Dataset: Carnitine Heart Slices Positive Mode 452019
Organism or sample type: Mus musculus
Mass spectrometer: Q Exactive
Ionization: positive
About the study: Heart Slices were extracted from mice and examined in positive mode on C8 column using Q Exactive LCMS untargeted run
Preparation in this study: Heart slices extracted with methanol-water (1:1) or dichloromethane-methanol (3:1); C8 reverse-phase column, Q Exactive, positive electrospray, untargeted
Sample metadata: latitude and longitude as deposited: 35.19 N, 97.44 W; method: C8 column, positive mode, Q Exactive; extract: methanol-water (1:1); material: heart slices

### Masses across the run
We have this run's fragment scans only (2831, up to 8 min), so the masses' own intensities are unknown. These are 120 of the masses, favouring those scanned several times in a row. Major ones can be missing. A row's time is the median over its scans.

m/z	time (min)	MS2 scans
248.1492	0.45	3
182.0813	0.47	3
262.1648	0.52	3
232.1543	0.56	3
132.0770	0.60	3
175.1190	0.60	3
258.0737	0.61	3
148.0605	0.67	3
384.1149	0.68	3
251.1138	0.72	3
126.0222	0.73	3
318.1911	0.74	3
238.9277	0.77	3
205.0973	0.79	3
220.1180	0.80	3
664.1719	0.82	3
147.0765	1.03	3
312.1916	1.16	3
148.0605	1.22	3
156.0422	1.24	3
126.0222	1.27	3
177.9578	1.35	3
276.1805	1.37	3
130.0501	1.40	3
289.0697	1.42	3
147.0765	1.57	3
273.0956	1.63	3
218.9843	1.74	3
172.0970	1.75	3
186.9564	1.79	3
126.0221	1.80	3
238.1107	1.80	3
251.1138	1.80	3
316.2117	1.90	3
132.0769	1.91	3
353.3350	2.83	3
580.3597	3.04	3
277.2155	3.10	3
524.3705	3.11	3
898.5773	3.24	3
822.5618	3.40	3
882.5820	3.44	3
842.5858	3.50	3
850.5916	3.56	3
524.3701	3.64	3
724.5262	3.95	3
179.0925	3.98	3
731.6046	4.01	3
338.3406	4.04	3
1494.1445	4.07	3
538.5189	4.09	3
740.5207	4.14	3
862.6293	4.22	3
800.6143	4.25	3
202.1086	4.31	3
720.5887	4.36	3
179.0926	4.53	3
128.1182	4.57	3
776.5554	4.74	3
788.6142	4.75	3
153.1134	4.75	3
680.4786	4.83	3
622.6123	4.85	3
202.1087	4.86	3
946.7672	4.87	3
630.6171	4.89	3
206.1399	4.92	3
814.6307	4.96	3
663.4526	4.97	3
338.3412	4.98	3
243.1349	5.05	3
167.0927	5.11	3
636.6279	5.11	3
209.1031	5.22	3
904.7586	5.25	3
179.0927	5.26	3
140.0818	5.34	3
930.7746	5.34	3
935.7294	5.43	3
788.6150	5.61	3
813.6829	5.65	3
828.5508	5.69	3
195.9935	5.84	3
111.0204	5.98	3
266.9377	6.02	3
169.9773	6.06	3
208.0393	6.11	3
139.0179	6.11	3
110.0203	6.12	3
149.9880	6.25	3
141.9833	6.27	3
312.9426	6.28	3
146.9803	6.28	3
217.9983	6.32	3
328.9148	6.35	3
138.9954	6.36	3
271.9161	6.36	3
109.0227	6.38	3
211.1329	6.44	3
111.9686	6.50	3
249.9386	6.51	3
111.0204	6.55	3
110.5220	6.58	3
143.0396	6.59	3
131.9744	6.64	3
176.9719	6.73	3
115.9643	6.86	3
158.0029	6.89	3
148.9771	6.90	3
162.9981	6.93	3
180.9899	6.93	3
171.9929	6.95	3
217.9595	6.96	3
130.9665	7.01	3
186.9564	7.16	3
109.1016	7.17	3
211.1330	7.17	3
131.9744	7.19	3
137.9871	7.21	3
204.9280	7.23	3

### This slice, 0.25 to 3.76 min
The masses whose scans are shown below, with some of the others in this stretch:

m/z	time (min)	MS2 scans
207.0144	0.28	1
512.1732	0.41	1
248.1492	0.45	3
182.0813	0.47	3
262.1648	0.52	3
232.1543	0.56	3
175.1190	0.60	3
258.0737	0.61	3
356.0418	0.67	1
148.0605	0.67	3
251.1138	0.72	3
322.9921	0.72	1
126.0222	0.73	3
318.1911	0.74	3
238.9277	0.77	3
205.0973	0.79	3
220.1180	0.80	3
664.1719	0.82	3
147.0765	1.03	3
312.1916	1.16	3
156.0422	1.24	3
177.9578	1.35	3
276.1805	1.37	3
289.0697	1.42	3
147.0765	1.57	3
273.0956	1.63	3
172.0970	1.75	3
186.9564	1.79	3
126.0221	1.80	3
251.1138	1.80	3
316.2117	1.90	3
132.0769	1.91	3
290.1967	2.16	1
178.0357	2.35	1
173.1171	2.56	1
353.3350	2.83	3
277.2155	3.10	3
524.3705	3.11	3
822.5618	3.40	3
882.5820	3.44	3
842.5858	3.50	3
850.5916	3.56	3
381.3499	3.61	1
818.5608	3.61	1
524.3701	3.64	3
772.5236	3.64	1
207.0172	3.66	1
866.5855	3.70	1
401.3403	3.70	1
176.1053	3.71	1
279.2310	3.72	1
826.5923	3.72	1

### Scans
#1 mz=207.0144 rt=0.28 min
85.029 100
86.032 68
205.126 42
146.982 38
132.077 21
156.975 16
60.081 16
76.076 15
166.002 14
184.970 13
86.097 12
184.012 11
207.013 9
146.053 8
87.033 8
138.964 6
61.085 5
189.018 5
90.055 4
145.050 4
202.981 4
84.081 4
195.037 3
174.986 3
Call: Unassigned.

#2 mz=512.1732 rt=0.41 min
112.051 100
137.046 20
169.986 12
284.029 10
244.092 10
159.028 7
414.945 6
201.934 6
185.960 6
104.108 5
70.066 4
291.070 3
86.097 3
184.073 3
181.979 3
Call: Fragments with one fitting formula: 112.051 C4H6N3O+, 104.108 C5H14NO+.

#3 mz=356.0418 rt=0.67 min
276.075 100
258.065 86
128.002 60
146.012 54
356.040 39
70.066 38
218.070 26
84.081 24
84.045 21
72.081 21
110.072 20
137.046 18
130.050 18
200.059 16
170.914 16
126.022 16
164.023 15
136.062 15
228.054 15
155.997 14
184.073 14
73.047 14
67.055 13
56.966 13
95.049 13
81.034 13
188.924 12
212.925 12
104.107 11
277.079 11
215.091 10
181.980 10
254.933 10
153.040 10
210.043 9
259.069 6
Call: Fragments with one fitting formula: 130.050 C5H8NO3+, 110.072 C5H8N3+, 104.107 C5H14NO+, 95.049 C6H7O+, 84.081 C5H10N+, 84.045 C4H6NO+, 81.034 C5H5O+, 72.081 C4H10N+, 70.066 C4H8N+, 67.055 C5H7+. Often a marker: 110.072 (histidine immonium), 84.081 (lysine or pipecolate immonium), 84.045 (glutamate or glutamine fragment); isomers are possible.

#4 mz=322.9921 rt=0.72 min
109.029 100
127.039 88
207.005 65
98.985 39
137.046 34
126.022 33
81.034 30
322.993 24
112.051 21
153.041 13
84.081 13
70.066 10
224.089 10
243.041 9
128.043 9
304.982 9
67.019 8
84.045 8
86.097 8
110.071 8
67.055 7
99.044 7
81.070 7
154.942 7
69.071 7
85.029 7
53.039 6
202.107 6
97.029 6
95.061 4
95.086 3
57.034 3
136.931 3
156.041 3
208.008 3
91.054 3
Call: Fragments with one fitting formula: 112.051 C4H6N3O+, 110.071 C5H8N3+, 109.029 C6H5O2+, 99.044 C5H7O2+, 97.029 C5H5O2+, 86.097 C5H12N+, 85.029 C4H5O2+, 84.081 C5H10N+, 84.045 C4H6NO+, 81.070 C6H9+, 81.034 C5H5O+, 70.066 C4H8N+, 69.071 C5H9+, 67.055 C5H7+, 67.019 C4H3O+, 53.039 C4H5+.

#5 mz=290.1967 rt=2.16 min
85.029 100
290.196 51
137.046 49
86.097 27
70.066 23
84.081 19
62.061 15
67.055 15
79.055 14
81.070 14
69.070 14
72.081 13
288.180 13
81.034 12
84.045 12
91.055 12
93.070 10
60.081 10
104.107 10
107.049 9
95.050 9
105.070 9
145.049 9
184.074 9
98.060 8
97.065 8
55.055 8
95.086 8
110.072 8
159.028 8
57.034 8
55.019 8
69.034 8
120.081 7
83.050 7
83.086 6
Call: acylcarnitine; CAR 7:0;O; C14H27NO5; [M+H]+. Only the carbons, unsaturation and extra oxygens of the chain are known.
Fragment ions: 290.196 = precursor; 145.049 = C6H9O4+; 137.046 = C4H9O5+; 120.081 = C8H10N+; 107.049 = C7H7O+; 105.070 = C8H9+; 104.107 = C5H14NO+; 98.060 = C5H8NO+; 97.065 = C6H9O+; 95.086 = C7H11+; 95.050 = C6H7O+; 93.070 = C7H9+; 91.055 = C7H7+; 86.097 = C5H12N+; 85.029 = C4H5O2+; 84.081 = C5H10N+; 84.045 = C4H6NO+; 83.086 = C6H11+; 83.050 = C5H7O+; 81.070 = C6H9+; 81.034 = C5H5O+; 79.055 = C6H7+; 72.081 = C4H10N+; 70.066 = C4H8N+; 69.070 = C5H9+; 69.034 = C4H5O+; 67.055 = C5H7+; 62.061 = C2H8NO+; 60.081 = C3H10N+; 57.034 = C3H5O+; 55.055 = C4H7+; 55.019 = C3H3O+

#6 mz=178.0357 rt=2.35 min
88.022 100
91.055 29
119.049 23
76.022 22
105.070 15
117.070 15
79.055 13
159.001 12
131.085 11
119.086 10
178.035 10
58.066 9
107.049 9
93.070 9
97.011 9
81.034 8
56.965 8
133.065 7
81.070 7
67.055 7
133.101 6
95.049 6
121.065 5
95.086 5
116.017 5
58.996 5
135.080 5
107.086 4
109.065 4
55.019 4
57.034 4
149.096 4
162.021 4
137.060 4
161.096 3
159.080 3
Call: Tentative formulas, best first: C6H12NOS2+ 0.12.

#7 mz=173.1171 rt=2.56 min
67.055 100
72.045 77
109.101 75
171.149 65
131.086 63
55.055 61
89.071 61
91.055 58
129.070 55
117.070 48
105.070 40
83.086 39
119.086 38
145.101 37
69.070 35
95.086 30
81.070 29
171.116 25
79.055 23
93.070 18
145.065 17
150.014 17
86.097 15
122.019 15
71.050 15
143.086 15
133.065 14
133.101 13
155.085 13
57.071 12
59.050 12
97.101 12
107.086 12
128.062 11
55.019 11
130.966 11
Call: Losses from the precursor: 3 H2O to 119.086, CH2O2 + H2O to 109.101. Fragments with one fitting formula: 109.101 C8H13+, 107.086 C8H11+, 97.101 C7H13+, 95.086 C7H11+, 83.086 C6H11+, 81.070 C6H9+, 71.050 C4H7O+, 69.070 C5H9+, 67.055 C5H7+, 59.050 C3H7O+, 57.071 C4H9+, 55.055 C4H7+, 55.019 C3H3O+.

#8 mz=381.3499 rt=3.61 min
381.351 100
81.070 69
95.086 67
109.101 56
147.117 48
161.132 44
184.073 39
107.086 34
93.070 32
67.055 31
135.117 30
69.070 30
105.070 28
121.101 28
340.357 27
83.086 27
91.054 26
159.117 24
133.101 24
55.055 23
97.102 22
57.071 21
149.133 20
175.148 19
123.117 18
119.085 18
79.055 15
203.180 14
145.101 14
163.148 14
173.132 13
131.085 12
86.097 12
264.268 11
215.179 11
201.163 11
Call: Fragments with one fitting formula: 173.132 C13H17+, 163.148 C12H19+, 161.132 C12H17+, 159.117 C12H15+, 149.133 C11H17+, 147.117 C11H15+, 145.101 C11H13+, 135.117 C10H15+, 133.101 C10H13+, 131.085 C10H11+, 123.117 C9H15+, 121.101 C9H13+, 119.085 C9H11+, 109.101 C8H13+, 107.086 C8H11+, 105.070 C8H9+, 97.102 C7H13+, 95.086 C7H11+, 93.070 C7H9+, 91.054 C7H7+, 86.097 C5H12N+, 83.086 C6H11+, 81.070 C6H9+, 79.055 C6H7+, 69.070 C5H9+, 67.055 C5H7+, 57.071 C4H9+, 55.055 C4H7+. Often a marker: 91.054 (benzyl or tropylium); isomers are possible.

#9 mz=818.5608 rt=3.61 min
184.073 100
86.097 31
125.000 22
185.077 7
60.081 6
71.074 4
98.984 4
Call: Tentative composition C45H82NNaO8P+. This ion alone may not settle the call.
Fragment ions: 86.097 = C5H12N+; 60.081 = C3H10N+

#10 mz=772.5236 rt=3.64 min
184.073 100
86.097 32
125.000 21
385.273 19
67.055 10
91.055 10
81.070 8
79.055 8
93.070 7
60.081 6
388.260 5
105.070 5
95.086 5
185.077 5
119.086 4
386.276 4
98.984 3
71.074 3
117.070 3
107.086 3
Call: Fragments with one fitting formula: 105.070 C8H9+, 95.086 C7H11+, 93.070 C7H9+, 91.055 C7H7+, 86.097 C5H12N+, 81.070 C6H9+, 79.055 C6H7+, 67.055 C5H7+, 60.081 C3H10N+.

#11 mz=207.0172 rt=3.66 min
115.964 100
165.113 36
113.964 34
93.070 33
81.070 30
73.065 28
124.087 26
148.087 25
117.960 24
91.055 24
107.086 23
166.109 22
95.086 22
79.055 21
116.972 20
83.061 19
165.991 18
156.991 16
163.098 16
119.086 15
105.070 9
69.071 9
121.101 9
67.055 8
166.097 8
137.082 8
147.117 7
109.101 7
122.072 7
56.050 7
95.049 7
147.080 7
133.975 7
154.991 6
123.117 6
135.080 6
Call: Fragments with one fitting formula: 83.061 C4H7N2+, 56.050 C3H6N+.

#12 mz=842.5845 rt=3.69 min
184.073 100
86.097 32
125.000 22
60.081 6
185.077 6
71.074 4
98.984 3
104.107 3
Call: Tentatively the lipid PC 38:4;O2 (C46H84NO10P, [M+H]+).
Fragment ions: 125.000 = C2H6O4P+; 86.097 = C5H12N+; 60.081 = C3H10N+

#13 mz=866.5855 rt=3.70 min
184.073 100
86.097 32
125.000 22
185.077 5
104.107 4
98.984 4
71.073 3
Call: Tentatively the lipid PC 40:6;O2 (C48H84NO10P, [M+H]+).
Fragment ions: 125.000 = C2H6O4P+; 86.097 = C5H12N+

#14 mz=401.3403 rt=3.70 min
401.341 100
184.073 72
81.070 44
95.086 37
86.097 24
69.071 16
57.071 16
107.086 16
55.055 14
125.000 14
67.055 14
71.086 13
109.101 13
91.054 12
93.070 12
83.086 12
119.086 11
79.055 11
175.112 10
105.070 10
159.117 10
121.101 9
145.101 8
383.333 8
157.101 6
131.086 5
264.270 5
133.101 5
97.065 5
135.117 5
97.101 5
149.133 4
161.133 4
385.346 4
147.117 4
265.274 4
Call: Fragments with one fitting formula: 161.133 C12H17+, 159.117 C12H15+, 157.101 C12H13+, 149.133 C11H17+, 145.101 C11H13+, 135.117 C10H15+, 133.101 C10H13+, 131.086 C10H11+, 121.101 C9H13+, 119.086 C9H11+, 109.101 C8H13+, 107.086 C8H11+, 105.070 C8H9+, 97.101 C7H13+, 97.065 C6H9O+, 95.086 C7H11+, 93.070 C7H9+, 91.054 C7H7+, 86.097 C5H12N+, 83.086 C6H11+, 81.070 C6H9+, 79.055 C6H7+, 71.086 C5H11+, 69.071 C5H9+, 67.055 C5H7+, 57.071 C4H9+, 55.055 C4H7+. Often a marker: 91.054 (benzyl or tropylium); isomers are possible.

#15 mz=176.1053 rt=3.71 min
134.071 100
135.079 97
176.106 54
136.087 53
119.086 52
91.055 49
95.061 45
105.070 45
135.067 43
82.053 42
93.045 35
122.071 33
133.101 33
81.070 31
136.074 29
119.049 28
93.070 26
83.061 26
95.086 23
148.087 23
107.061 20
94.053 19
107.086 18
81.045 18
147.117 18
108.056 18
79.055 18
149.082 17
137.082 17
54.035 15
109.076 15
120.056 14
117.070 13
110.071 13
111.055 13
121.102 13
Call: Losses from the precursor: HNCO to 133.101. Fragments with one fitting formula: 148.087 C8H10N3+, 136.087 C7H10N3+, 134.071 C7H8N3+, 133.101 C10H13+, 122.071 C6H8N3+, 121.102 C9H13+, 120.056 C6H6N3+, 119.086 C9H11+, 117.070 C9H9+, 110.071 C5H8N3+, 109.076 C6H9N2+, 108.056 C5H6N3+, 107.086 C8H11+, 107.061 C6H7N2+, 105.070 C8H9+, 95.086 C7H11+, 93.070 C7H9+, 83.061 C4H7N2+, 81.070 C6H9+, 79.055 C6H7+, 54.035 C3H4N+.

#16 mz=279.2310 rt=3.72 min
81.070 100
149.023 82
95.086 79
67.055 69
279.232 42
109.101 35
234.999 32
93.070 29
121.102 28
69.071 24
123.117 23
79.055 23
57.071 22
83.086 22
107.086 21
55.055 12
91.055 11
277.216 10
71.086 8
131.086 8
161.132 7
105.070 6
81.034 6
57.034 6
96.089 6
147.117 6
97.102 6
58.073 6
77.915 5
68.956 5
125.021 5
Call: Tentatively the lipid FA 18:2;O (C18H32O3, [M+H-H2O]+).
Fragment ions: 279.232 = precursor; 161.132 = C12H17+; 147.117 = C11H15+; 131.086 = C10H11+; 123.117 = C9H15+; 121.102 = C9H13+; 109.101 = C8H13+; 107.086 = C8H11+; 105.070 = C8H9+; 97.102 = C7H13+; 95.086 = C7H11+; 93.070 = C7H9+; 91.055 = C7H7+; 83.086 = C6H11+; 81.070 = C6H9+; 81.034 = C5H5O+; 79.055 = C6H7+; 71.086 = C5H11+; 69.071 = C5H9+; 67.055 = C5H7+; 57.071 = C4H9+; 57.034 = C3H5O+; 55.055 = C4H7+

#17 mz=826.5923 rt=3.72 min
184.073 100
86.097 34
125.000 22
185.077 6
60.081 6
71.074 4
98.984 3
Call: C46H85NO9P+; most likely C46H84NO9P as [M+H]+. No structure assigned. Class: Glycerophospholipids.
Fragment ions: 125.000 = C2H6O4P+; 86.097 = C5H12N+; 60.081 = C3H10N+

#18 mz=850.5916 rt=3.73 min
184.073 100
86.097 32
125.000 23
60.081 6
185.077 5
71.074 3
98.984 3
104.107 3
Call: Tentatively the lipid PC 40:6;O (C48H84NO9P, [M+H]+).
Fragment ions: 125.000 = C2H6O4P+; 86.097 = C5H12N+; 60.081 = C3H10N+

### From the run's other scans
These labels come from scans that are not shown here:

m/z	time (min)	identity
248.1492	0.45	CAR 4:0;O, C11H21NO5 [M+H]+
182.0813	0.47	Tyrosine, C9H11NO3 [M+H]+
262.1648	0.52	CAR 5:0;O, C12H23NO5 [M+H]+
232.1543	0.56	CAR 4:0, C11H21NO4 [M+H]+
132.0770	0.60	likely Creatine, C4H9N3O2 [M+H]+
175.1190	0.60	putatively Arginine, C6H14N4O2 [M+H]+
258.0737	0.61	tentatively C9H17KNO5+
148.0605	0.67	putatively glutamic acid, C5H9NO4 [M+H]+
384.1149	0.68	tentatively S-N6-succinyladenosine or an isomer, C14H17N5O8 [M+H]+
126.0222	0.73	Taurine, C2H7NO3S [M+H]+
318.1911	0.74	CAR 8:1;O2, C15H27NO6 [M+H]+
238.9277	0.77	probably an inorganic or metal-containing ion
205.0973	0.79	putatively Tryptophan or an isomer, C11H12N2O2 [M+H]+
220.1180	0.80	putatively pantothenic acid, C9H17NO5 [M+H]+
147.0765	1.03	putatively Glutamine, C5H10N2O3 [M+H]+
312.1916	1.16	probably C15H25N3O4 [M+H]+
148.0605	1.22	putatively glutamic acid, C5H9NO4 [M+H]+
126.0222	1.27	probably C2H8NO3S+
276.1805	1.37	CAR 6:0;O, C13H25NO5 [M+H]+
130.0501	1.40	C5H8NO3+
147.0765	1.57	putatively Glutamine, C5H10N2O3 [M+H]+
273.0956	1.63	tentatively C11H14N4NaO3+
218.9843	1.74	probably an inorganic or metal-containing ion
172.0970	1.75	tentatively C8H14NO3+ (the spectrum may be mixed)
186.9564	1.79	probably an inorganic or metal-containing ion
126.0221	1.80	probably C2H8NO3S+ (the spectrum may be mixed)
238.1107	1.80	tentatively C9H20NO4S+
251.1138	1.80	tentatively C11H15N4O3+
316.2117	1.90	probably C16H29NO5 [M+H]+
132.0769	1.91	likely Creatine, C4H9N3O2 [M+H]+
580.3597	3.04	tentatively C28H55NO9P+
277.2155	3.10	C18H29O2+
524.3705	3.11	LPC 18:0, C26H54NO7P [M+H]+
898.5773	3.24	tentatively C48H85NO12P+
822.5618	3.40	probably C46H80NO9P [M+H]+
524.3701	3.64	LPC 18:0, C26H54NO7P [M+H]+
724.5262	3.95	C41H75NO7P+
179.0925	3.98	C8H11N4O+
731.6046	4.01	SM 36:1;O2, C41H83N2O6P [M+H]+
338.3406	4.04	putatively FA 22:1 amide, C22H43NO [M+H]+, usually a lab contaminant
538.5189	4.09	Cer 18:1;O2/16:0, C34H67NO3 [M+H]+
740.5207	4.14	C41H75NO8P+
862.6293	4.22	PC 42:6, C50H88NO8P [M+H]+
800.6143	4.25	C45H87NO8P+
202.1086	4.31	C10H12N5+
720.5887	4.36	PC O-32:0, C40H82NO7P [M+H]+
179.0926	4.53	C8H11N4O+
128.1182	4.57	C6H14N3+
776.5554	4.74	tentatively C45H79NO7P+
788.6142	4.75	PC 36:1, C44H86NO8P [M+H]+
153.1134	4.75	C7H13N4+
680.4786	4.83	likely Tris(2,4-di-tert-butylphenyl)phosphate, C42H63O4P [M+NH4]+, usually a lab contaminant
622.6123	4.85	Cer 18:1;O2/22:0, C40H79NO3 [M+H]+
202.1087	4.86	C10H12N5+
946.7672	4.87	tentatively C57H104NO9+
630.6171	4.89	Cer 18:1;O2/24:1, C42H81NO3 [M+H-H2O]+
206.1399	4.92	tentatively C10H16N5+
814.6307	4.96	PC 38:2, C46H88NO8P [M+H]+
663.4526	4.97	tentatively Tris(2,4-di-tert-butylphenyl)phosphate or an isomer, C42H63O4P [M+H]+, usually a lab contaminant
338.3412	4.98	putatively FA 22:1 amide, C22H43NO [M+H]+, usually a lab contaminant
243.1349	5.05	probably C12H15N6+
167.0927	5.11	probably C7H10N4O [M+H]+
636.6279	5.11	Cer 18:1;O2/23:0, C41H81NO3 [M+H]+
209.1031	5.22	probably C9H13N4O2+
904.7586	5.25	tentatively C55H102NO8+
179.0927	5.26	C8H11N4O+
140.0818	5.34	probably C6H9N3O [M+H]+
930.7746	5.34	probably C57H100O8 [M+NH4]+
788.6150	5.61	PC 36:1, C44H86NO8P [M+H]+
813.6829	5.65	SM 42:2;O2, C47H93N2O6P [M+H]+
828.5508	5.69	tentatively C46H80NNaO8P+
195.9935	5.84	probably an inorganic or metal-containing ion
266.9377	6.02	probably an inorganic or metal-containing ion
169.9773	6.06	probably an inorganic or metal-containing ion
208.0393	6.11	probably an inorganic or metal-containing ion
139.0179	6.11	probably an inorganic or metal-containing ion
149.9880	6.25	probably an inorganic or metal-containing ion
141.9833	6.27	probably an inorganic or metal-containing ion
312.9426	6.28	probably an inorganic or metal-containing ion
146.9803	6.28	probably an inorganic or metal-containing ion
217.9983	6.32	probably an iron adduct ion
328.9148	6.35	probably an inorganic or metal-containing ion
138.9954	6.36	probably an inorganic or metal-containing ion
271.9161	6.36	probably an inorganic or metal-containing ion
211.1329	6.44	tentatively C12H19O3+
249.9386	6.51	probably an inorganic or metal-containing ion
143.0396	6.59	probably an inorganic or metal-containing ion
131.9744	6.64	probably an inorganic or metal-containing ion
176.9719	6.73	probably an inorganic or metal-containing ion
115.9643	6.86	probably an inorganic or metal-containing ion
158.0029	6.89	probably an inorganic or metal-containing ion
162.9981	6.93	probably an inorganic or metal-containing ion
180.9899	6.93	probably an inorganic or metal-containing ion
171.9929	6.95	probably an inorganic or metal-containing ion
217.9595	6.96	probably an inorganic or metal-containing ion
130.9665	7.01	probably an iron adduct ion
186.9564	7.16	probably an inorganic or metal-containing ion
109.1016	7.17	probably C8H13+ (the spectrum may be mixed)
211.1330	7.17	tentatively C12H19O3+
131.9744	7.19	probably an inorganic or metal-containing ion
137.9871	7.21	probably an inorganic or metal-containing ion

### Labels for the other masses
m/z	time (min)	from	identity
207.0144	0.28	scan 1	unlabelled
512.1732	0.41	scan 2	unlabelled
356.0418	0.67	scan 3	unlabelled
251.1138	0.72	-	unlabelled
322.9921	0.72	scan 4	unlabelled
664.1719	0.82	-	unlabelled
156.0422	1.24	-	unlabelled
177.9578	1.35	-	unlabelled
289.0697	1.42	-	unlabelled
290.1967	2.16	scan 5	CAR 7:0;O, C14H27NO5 [M+H]+
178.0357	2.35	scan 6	unlabelled
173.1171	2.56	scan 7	unlabelled
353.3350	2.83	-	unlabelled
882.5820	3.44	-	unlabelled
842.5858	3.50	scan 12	tentatively PC 38:4;O2, C46H84NO10P [M+H]+
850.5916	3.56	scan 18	tentatively PC 40:6;O, C48H84NO9P [M+H]+
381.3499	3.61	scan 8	unlabelled
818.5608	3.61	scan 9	tentatively C45H82NNaO8P+
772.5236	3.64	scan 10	unlabelled
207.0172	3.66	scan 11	unlabelled
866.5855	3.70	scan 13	tentatively PC 40:6;O2, C48H84NO10P [M+H]+
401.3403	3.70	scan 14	unlabelled
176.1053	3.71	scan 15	unlabelled
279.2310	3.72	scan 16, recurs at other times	tentatively FA 18:2;O, C18H32O3 [M+H-H2O]+ (perhaps background, or a peak's tail)
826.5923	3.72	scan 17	probably C46H84NO9P [M+H]+
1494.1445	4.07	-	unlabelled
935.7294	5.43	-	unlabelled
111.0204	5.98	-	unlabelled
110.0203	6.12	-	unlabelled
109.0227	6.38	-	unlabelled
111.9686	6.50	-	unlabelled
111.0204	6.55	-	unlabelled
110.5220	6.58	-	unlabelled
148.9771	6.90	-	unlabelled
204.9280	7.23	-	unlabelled